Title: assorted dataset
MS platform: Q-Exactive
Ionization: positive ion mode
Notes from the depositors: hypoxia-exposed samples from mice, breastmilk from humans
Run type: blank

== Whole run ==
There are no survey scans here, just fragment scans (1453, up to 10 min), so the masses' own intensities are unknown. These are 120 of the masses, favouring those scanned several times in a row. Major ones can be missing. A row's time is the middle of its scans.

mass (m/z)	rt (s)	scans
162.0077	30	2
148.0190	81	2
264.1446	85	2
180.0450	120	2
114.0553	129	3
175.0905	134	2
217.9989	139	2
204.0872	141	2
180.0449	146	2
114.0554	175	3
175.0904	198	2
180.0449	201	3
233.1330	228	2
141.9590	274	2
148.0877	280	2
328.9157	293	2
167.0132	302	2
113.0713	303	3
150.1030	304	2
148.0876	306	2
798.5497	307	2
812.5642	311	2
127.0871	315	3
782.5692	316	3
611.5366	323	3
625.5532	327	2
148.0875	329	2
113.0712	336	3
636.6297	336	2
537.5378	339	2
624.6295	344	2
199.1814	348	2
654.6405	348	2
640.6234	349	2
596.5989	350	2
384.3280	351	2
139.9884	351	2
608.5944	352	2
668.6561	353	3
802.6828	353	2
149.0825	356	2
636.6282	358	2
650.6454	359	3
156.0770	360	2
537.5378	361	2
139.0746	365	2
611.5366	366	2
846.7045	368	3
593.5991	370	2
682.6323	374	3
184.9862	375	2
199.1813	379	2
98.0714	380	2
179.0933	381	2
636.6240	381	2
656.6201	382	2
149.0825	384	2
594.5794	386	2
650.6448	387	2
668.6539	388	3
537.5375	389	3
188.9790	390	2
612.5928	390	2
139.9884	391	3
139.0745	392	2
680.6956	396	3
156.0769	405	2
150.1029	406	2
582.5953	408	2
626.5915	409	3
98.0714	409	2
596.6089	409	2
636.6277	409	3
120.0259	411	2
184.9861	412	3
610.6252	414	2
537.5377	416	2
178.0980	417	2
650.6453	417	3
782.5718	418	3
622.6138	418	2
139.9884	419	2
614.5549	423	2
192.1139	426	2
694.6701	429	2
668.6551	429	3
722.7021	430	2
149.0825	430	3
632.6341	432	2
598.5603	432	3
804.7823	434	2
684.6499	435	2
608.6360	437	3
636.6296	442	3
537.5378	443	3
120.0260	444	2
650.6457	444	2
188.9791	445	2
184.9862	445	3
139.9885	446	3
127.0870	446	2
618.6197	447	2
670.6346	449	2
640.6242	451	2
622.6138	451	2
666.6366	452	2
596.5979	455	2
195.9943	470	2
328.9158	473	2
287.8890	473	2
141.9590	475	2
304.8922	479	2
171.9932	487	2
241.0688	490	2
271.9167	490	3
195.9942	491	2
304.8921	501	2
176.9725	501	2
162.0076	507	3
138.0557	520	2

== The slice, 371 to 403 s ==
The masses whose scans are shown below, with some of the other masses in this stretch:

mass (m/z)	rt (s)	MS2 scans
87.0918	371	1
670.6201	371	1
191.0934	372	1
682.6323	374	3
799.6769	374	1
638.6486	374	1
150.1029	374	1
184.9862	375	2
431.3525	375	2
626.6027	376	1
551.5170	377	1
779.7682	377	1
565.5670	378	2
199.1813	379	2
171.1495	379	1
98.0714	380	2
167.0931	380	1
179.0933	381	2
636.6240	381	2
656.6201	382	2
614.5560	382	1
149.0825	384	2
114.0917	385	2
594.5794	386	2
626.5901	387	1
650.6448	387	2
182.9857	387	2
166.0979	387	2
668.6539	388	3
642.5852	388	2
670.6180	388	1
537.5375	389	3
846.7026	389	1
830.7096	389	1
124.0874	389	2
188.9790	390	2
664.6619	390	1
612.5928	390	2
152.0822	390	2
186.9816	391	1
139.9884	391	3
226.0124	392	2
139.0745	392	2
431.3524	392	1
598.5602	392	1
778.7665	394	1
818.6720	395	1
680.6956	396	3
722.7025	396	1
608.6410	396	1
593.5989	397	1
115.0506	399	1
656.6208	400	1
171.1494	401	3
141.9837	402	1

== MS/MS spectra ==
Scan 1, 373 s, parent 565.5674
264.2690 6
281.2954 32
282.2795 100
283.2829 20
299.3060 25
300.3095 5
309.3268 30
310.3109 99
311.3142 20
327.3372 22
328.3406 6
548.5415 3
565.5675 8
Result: Likely N-[2-(hexadecanoylamino)ethyl]octadecanamide, CCCCCCCCCCCCCCCCCC(=O)NCCNC(=O)CCCCCCCCCCCCCCC or a close isomer (C36H72N2O2, [M+H]+). Confidence 0.73.
Peaks:
  264.2690 = C18H34N+
  281.2954 = C18H37N2+
  282.2795 = C18H36NO+
  299.3060 = C18H39N2O+
  309.3268 = C20H41N2+
  310.3109 = C20H40NO+
  327.3372 = C20H43N2O+
  565.5675 = C36H73N2O2+ (precursor)

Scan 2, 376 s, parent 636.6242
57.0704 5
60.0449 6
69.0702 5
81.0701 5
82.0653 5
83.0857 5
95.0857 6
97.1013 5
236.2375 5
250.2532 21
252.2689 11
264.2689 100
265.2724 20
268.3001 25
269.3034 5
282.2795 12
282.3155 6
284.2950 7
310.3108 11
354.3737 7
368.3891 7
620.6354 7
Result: Fragments with one fitting formula: 97.1013 C7H13+, 95.0857 C7H11+, 83.0857 C6H11+, 60.0449 C2H6NO+.

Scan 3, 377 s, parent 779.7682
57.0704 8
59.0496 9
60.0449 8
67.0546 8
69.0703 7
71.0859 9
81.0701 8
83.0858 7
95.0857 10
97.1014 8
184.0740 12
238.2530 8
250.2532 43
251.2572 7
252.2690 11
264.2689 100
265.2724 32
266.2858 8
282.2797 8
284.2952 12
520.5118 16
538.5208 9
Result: Fragments with one fitting formula: 97.1014 C7H13+, 95.0857 C7H11+, 83.0858 C6H11+, 81.0701 C6H9+, 71.0859 C5H11+, 69.0703 C5H9+, 67.0546 C5H7+, 60.0449 C2H6NO+, 59.0496 C3H7O+, 57.0704 C4H9+.

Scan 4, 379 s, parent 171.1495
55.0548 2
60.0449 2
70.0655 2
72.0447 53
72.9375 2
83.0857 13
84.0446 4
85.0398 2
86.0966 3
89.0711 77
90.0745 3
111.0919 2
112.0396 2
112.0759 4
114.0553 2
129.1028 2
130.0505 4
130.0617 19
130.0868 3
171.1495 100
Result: Likely formula C9H18N2O ([M+H]+, ion C9H19N2O+). Confidence 0.90.
Ranked candidates for C9H18N2O [M+H]+:
  3-Cyclohexyl-1,1-dimethylurea, CN(C)C(=O)NC1CCCCC1: 0.45
  other: 0.55
Peaks:
  72.0447 = C3H6NO+ (loss of C6H13N)
  83.0857 = C6H11+ (loss of C3H8N2O)
  84.0446 = C4H6NO+ (loss of C5H13N)
  89.0711 = C3H9N2O+ (loss of C6H10)
  112.0759 = C6H10NO+ (loss of C3H9N)
  171.1495 = C9H19N2O+ (precursor)

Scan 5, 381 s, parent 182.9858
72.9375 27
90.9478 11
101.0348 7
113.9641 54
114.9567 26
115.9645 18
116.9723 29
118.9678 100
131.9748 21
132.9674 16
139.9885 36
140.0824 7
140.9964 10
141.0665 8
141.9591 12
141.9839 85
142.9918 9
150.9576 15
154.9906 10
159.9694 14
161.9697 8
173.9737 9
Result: Likely inorganic or metal-containing ion. Confidence 0.80.

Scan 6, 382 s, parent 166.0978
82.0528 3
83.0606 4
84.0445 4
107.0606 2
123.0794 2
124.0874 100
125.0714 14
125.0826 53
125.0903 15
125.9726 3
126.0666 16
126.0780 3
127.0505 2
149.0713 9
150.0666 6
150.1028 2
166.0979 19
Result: Likely formula C8H11N3O ([M+H]+, ion C8H12N3O+). Confidence 0.87.
Ranked candidates for C8H11N3O [M+H]+:
  N-(2,5-dimethylpyrimidin-4-yl)acetamide, CC(=O)Nc1nc(C)ncc1C (in silico): 0.09
  CC(=O)Nc1cnc(C)nc1C (in silico): 0.04
  CC(=O)Nc1nc(C)cnc1C (in silico): 0.04
  other: 0.83
Peaks:
  83.0606 = C4H7N2+ (loss of C4H5NO)
  124.0874 = C6H10N3+ (loss of C2H2O)
  125.0714 = C6H9N2O+ (loss of C2H3N)
  126.0666 = C5H8N3O+ (loss of C3H4)
  149.0713 = C8H9N2O+ (loss of NH3)
  150.0666 = C7H8N3O+ (loss of CH4)
  166.0979 = C8H12N3O+ (precursor)

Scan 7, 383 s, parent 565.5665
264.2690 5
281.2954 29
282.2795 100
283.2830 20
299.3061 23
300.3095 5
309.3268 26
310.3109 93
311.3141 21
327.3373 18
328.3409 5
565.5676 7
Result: Likely N-[2-(hexadecanoylamino)ethyl]octadecanamide, CCCCCCCCCCCCCCCCCC(=O)NCCNC(=O)CCCCCCCCCCCCCCC or a close isomer (C36H72N2O2, [M+H]+). Confidence 0.73. Class: Fatty Acyls.
Peaks:
  264.2690 = C18H34N+
  281.2954 = C18H37N2+
  282.2795 = C18H36NO+
  299.3061 = C18H39N2O+
  309.3268 = C20H41N2+
  310.3109 = C20H40NO+
  327.3373 = C20H43N2O+
  565.5676 = C36H73N2O2+ (precursor)

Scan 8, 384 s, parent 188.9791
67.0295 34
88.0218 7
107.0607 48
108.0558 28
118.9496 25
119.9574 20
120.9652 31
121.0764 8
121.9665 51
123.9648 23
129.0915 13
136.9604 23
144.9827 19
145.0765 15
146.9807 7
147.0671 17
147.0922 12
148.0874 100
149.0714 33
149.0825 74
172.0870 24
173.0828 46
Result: Unassigned.

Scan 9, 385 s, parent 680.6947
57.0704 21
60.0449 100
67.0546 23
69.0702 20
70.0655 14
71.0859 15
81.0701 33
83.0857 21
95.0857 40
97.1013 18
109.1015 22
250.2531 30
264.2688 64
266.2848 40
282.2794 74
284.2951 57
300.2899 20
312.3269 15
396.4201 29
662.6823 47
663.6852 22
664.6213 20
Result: A weak lead: Cer 44:0;O2, C44H89NO3, [M+H]+. Confidence 0.58.
Peaks:
  57.0704 = C4H9+
  60.0449 = C2H6NO+
  67.0546 = C5H7+
  69.0702 = C5H9+
  70.0655 = C4H8N+
  71.0859 = C5H11+
  81.0701 = C6H9+
  83.0857 = C6H11+
  95.0857 = C7H11+
  97.1013 = C7H13+
  109.1015 = C8H13+
  250.2531 = C17H32N+
  264.2688 = C18H34N+
  266.2848 = C18H36N+
  282.2794 = C18H36NO+
  284.2951 = C18H38NO+
  300.2899 = C18H38NO2+
  312.3269 = C20H42NO+
  396.4201 = C26H54NO+
  662.6823 = C44H88NO2+ (loss of H2O)

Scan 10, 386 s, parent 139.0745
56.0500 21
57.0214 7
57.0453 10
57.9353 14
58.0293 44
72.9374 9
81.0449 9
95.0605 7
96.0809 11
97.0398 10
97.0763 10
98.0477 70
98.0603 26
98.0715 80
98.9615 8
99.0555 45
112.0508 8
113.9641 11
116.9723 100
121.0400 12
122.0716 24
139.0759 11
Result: Fragments with one fitting formula: 112.0508 C4H6N3O+, 99.0555 C4H7N2O+, 98.0715 C4H8N3+, 97.0763 C5H9N2+, 97.0398 C4H5N2O+, 95.0605 C5H7N2+, 81.0449 C4H5N2+.

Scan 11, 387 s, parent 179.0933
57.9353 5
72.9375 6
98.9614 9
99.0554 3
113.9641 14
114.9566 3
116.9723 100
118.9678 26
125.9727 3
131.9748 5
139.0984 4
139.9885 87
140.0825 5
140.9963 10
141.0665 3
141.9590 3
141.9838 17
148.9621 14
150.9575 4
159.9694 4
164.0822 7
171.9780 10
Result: Tentative composition C8H11N4O+. Another ion of the same compound would help confirm this. Much of the strong signal is not assigned to this ion.

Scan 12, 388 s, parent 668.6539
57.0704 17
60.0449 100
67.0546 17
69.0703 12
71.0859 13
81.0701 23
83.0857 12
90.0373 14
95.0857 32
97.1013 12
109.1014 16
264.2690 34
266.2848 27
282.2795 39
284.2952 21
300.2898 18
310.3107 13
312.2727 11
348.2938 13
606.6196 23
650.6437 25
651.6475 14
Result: Probably Cer 42:0;O3, C42H85NO4, as [M+H]+. Confidence 0.71.
Peaks:
  57.0704 = C4H9+
  60.0449 = C2H6NO+
  67.0546 = C5H7+
  69.0703 = C5H9+
  71.0859 = C5H11+
  81.0701 = C6H9+
  83.0857 = C6H11+
  95.0857 = C7H11+
  97.1013 = C7H13+
  109.1014 = C8H13+
  264.2690 = C18H34N+
  266.2848 = C18H36N+
  282.2795 = C18H36NO+
  284.2952 = C18H38NO+
  300.2898 = C18H38NO2+
  310.3107 = C20H40NO+
  606.6196 = C40H80NO2+ (loss of C2H6O2)
  650.6437 = C42H84NO3+ (loss of H2O)

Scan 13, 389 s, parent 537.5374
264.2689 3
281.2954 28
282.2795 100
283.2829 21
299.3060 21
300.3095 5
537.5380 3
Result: Tentatively N-[2-(hexadecanoylamino)ethyl]hexadecanamide, CCCCCCCCCCCCCCCC(=O)NCCNC(=O)CCCCCCCCCCCCCCC or a related isomer (C34H68N2O2, [M+H]+). Confidence 0.68. Class: Fatty Acyls.
Peaks:
  281.2954 = C18H37N2+
  282.2795 = C18H36NO+
  299.3060 = C18H39N2O+
  537.5380 = C34H69N2O2+ (precursor)

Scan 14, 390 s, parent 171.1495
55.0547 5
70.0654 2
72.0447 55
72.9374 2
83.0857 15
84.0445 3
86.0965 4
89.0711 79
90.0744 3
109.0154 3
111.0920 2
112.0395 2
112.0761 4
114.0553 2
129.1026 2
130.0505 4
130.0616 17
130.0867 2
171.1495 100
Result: Likely formula C9H18N2O ([M+H]+, ion C9H19N2O+). Confidence 0.89.
Ranked candidates for C9H18N2O [M+H]+:
  3-Cyclohexyl-1,1-dimethylurea, CN(C)C(=O)NC1CCCCC1: 0.27
  other: 0.73
Peaks:
  55.0547 = C4H7+
  72.0447 = C3H6NO+ (loss of C6H13N)
  83.0857 = C6H11+ (loss of C3H8N2O)
  86.0965 = C5H12N+ (loss of C4H7NO)
  89.0711 = C3H9N2O+ (loss of C6H10)
  112.0761 = C6H10NO+ (loss of C3H9N)
  171.1495 = C9H19N2O+ (precursor)

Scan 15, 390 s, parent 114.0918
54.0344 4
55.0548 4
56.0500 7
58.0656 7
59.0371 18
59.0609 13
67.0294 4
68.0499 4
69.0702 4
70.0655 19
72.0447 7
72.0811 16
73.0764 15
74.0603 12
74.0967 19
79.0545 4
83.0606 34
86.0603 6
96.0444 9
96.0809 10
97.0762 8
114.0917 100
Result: Likely formula C6H11NO ([M+H]+, ion C6H12NO+). Confidence 0.77.
Ranked candidates for C6H11NO [M+H]+:
  Caprolactam, OC1=NCCCCC1: 0.48
  3-iminohexan-2-one, CCCC(=N)C(C)=O: 0.06
  other: 0.46
Peaks:
  54.0344 = C3H4N+ (loss of C3H8O)
  55.0548 = C4H7+ (loss of C2H5NO)
  56.0500 = C3H6N+ (loss of C3H6O)
  58.0656 = C3H8N+ (loss of C3H4O)
  68.0499 = C4H6N+ (loss of C2H6O)
  69.0702 = C5H9+ (loss of CH3NO)
  70.0655 = C4H8N+ (loss of C2H4O)
  72.0447 = C3H6NO+ (loss of C3H6)
  72.0811 = C4H10N+ (loss of C2H2O)
  74.0603 = C3H8NO+ (loss of C3H4)
  79.0545 = C6H7+ (loss of H2O + NH3)
  86.0603 = C4H8NO+ (loss of C2H4)
  96.0809 = C6H10N+ (loss of H2O)
  114.0917 = C6H12NO+ (precursor)

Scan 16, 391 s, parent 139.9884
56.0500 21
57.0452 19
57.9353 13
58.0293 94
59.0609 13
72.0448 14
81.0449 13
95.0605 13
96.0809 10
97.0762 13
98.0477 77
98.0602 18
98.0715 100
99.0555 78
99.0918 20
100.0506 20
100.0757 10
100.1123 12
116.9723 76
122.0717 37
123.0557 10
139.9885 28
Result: Unknown.

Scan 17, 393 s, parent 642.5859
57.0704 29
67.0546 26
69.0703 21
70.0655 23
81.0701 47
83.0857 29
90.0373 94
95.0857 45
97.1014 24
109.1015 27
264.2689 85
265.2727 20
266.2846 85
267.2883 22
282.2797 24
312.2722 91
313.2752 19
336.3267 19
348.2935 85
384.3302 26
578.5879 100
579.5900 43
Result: Likely formula C39H79NO3S ([M+H]+, ion C39H80NO3S+). Confidence 0.82.
Peaks:
  57.0704 = C4H9+
  67.0546 = C5H7+
  69.0703 = C5H9+
  70.0655 = C4H8N+
  81.0701 = C6H9+
  83.0857 = C6H11+
  90.0373 = C3H8NS+
  95.0857 = C7H11+
  97.1014 = C7H13+
  109.1015 = C8H13+
  264.2689 = C18H34N+
  266.2846 = C18H36N+
  282.2797 = C18H36NO+
  312.2722 = C19H38NS+
  336.3267 = C22H42NO+
  348.2935 = C19H42NO2S+
  384.3302 = C23H46NOS+
  578.5879 = C38H76NO2+ (loss of CH4OS)

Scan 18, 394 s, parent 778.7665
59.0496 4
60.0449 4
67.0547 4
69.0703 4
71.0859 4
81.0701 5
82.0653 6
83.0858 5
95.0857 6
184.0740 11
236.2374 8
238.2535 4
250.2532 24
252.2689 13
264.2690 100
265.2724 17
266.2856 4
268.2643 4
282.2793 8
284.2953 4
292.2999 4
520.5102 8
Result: Tentative composition C50H100NO4+. Confidence 0.52.
Peaks:
  67.0547 = C5H7+
  69.0703 = C5H9+
  71.0859 = C5H11+
  81.0701 = C6H9+
  82.0653 = C5H8N+
  83.0858 = C6H11+
  95.0857 = C7H11+
  236.2374 = C16H30N+
  250.2532 = C17H32N+
  252.2689 = C17H34N+
  264.2690 = C18H34N+
  266.2856 = C18H36N+
  282.2793 = C18H36NO+
  284.2953 = C18H38NO+
  520.5102 = C34H66NO2+

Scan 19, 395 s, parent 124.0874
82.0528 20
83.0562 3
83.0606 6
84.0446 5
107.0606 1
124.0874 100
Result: Likely formula C6H9N3 ([M+H]+, ion C6H10N3+). Confidence 0.89.
Ranked candidates for C6H9N3 [M+H]+:
  6-methyl-7,7a-dihydro-1H-imidazo[1,2-b]pyrazole, CC1=NN2C=CNC2C1: 0.06
  Ampyzine, CN(C)c1cnccn1: 0.05
  N-(2H-pyrimidin-1-yl)ethanimine, CC=NN1C=CC=NC1: 0.04
  other: 0.85
Peaks:
  83.0606 = C4H7N2+ (loss of C2H3N)
  107.0606 = C6H7N2+ (loss of NH3)
  124.0874 = C6H10N3+ (precursor)

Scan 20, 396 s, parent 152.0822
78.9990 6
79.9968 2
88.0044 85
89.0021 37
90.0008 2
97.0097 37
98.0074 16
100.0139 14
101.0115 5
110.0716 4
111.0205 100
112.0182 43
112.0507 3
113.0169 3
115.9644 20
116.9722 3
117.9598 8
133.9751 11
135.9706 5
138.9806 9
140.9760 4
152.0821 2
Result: Tentative composition C7H10N3O+. A better scan would help confirm this. Much of the strong signal is not assigned to this ion.

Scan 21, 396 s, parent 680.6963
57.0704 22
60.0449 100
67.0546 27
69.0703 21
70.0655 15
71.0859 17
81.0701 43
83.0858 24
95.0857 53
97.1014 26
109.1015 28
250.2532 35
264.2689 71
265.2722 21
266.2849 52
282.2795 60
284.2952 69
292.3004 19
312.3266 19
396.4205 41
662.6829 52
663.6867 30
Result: Tentative composition C44H90NO3+. A better scan would help confirm this. Confidence 0.54.
Peaks:
  57.0704 = C4H9+
  60.0449 = C2H6NO+
  67.0546 = C5H7+
  69.0703 = C5H9+
  70.0655 = C4H8N+
  71.0859 = C5H11+
  81.0701 = C6H9+
  83.0858 = C6H11+
  95.0857 = C7H11+
  97.1014 = C7H13+
  109.1015 = C8H13+
  250.2532 = C17H32N+
  264.2689 = C18H34N+
  266.2849 = C18H36N+
  282.2795 = C18H36NO+
  284.2952 = C18H38NO+
  292.3004 = C20H38N+
  312.3266 = C20H42NO+
  396.4205 = C26H54NO+
  662.6829 = C44H88NO2+ (loss of H2O)

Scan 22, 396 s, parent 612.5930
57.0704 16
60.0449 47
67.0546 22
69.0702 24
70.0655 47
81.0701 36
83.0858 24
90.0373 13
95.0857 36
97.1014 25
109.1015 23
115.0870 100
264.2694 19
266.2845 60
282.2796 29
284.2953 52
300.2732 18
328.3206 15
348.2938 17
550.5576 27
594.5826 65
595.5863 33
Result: Ion formula C38H78NO4+; adduct and structure open. Confidence 0.98. Class: Sphingolipids.
Peaks:
  57.0704 = C4H9+
  60.0449 = C2H6NO+
  67.0546 = C5H7+
  69.0702 = C5H9+
  70.0655 = C4H8N+
  81.0701 = C6H9+
  83.0858 = C6H11+
  95.0857 = C7H11+
  97.1014 = C7H13+
  109.1015 = C8H13+
  264.2694 = C18H34N+
  266.2845 = C18H36N+
  282.2796 = C18H36NO+
  284.2953 = C18H38NO+
  328.3206 = C20H42NO2+
  550.5576 = C36H72NO2+ (loss of C2H6O2)
  594.5826 = C38H76NO3+ (loss of H2O)

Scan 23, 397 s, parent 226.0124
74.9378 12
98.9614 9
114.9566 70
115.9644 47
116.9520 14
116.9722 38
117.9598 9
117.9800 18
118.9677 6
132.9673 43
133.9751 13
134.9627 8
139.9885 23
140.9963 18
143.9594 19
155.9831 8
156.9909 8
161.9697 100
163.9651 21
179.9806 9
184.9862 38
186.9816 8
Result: Likely inorganic or metal-containing ion. Confidence 0.80.

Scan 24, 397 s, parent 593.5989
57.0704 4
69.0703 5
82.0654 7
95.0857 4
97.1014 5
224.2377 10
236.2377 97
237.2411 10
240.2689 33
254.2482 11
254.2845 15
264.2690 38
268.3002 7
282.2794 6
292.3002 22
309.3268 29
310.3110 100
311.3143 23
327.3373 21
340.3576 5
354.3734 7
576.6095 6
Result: Likely formula C38H76N2O2 ([M+H]+, ion C38H77N2O2+). Confidence 0.86.
Ranked candidates for C38H76N2O2 [M+H]+:
  N-(2-aminoethyl)-N-octadecanoyloctadecanamide, CCCCCCCCCCCCCCCCCC(=O)N(CCN)C(=O)CCCCCCCCCCCCCCCCC: 0.39
  CCCCCCCCCCCCCCCCCC(=O)NCCNC(=O)CCCCCCCCCCCCCCCCC: 0.18
  other: 0.43
Peaks:
  57.0704 = C4H9+
  69.0703 = C5H9+
  82.0654 = C5H8N+
  95.0857 = C7H11+
  97.1014 = C7H13+
  224.2377 = C15H30N+
  236.2377 = C16H30N+
  240.2689 = C16H34N+
  254.2482 = C16H32NO+
  254.2845 = C17H36N+
  264.2690 = C18H34N+
  268.3002 = C18H38N+
  282.2794 = C18H36NO+
  292.3002 = C20H38N+
  309.3268 = C20H41N2+
  310.3110 = C20H40NO+
  327.3373 = C20H43N2O+
  340.3576 = C22H46NO+
  354.3734 = C23H48NO+

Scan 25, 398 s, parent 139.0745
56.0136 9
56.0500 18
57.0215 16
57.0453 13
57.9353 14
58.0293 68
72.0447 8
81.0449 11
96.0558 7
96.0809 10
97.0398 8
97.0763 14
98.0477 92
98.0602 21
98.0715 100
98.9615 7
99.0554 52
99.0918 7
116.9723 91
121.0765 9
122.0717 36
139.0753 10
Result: Fragments with one fitting formula: 99.0554 C4H7N2O+, 98.0715 C4H8N3+, 97.0763 C5H9N2+, 97.0398 C4H5N2O+, 96.0558 C4H6N3+, 81.0449 C4H5N2+, 72.0447 C3H6NO+.

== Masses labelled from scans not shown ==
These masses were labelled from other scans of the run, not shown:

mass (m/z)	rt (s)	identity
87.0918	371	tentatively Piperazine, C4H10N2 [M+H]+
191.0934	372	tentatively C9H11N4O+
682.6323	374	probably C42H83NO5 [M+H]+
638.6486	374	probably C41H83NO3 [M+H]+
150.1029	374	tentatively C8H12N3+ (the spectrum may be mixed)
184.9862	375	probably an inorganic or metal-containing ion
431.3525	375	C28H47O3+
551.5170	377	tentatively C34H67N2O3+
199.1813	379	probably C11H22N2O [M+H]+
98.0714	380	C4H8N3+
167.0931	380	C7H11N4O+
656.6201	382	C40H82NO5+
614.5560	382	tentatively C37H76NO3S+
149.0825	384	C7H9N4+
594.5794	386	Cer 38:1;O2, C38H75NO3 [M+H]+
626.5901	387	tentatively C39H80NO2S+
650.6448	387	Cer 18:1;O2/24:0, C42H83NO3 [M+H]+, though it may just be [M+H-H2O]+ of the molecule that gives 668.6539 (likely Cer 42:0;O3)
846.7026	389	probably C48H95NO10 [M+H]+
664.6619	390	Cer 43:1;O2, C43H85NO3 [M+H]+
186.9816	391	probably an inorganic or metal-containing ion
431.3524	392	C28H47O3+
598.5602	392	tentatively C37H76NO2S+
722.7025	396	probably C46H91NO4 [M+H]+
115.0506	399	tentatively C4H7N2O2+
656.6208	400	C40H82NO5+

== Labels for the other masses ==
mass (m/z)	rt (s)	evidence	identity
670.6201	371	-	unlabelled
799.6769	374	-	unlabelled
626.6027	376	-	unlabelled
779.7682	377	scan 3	unlabelled
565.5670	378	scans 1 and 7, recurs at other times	likely N-[2-(hexadecanoylamino)ethyl]octadecanamide or an isomer, C36H72N2O2 [M+H]+, usually a lab contaminant (perhaps background, or a peak's tail)
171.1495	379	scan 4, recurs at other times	probably C9H18N2O [M+H]+ (perhaps background, or a peak's tail)
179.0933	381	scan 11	tentatively C8H11N4O+ (the spectrum may be mixed)
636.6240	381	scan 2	unlabelled
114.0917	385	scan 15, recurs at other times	probably C6H11NO [M+H]+ (perhaps background, or a peak's tail)
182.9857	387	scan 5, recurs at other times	probably an inorganic or metal-containing ion (perhaps background, or a peak's tail)
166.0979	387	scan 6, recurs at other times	probably C8H11N3O [M+H]+ (perhaps background, or a peak's tail)
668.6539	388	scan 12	likely Cer 42:0;O3, C42H85NO4 [M+H]+
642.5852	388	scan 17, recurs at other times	probably C39H79NO3S [M+H]+ (perhaps background, or a peak's tail)
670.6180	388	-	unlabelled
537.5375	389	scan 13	tentatively N-[2-(hexadecanoylamino)ethyl]hexadecanamide or an isomer, C34H68N2O2 [M+H]+, usually a lab contaminant
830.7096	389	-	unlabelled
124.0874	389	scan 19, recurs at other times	probably C6H9N3 [M+H]+ (perhaps background, or a peak's tail)
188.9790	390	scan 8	unlabelled
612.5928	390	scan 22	C38H78NO4+
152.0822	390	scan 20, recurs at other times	tentatively C7H10N3O+ (the spectrum may be mixed) (perhaps background, or a peak's tail)
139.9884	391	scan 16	unlabelled
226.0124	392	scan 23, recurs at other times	probably an inorganic or metal-containing ion (perhaps background, or a peak's tail)
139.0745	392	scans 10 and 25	unlabelled
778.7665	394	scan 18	tentatively C50H100NO4+
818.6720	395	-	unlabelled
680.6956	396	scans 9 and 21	tentatively Cer 44:0;O2, C44H89NO3 [M+H]+
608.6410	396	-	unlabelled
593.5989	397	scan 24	probably C38H76N2O2 [M+H]+
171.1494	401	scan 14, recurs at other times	probably C9H18N2O [M+H]+ (perhaps background, or a peak's tail)
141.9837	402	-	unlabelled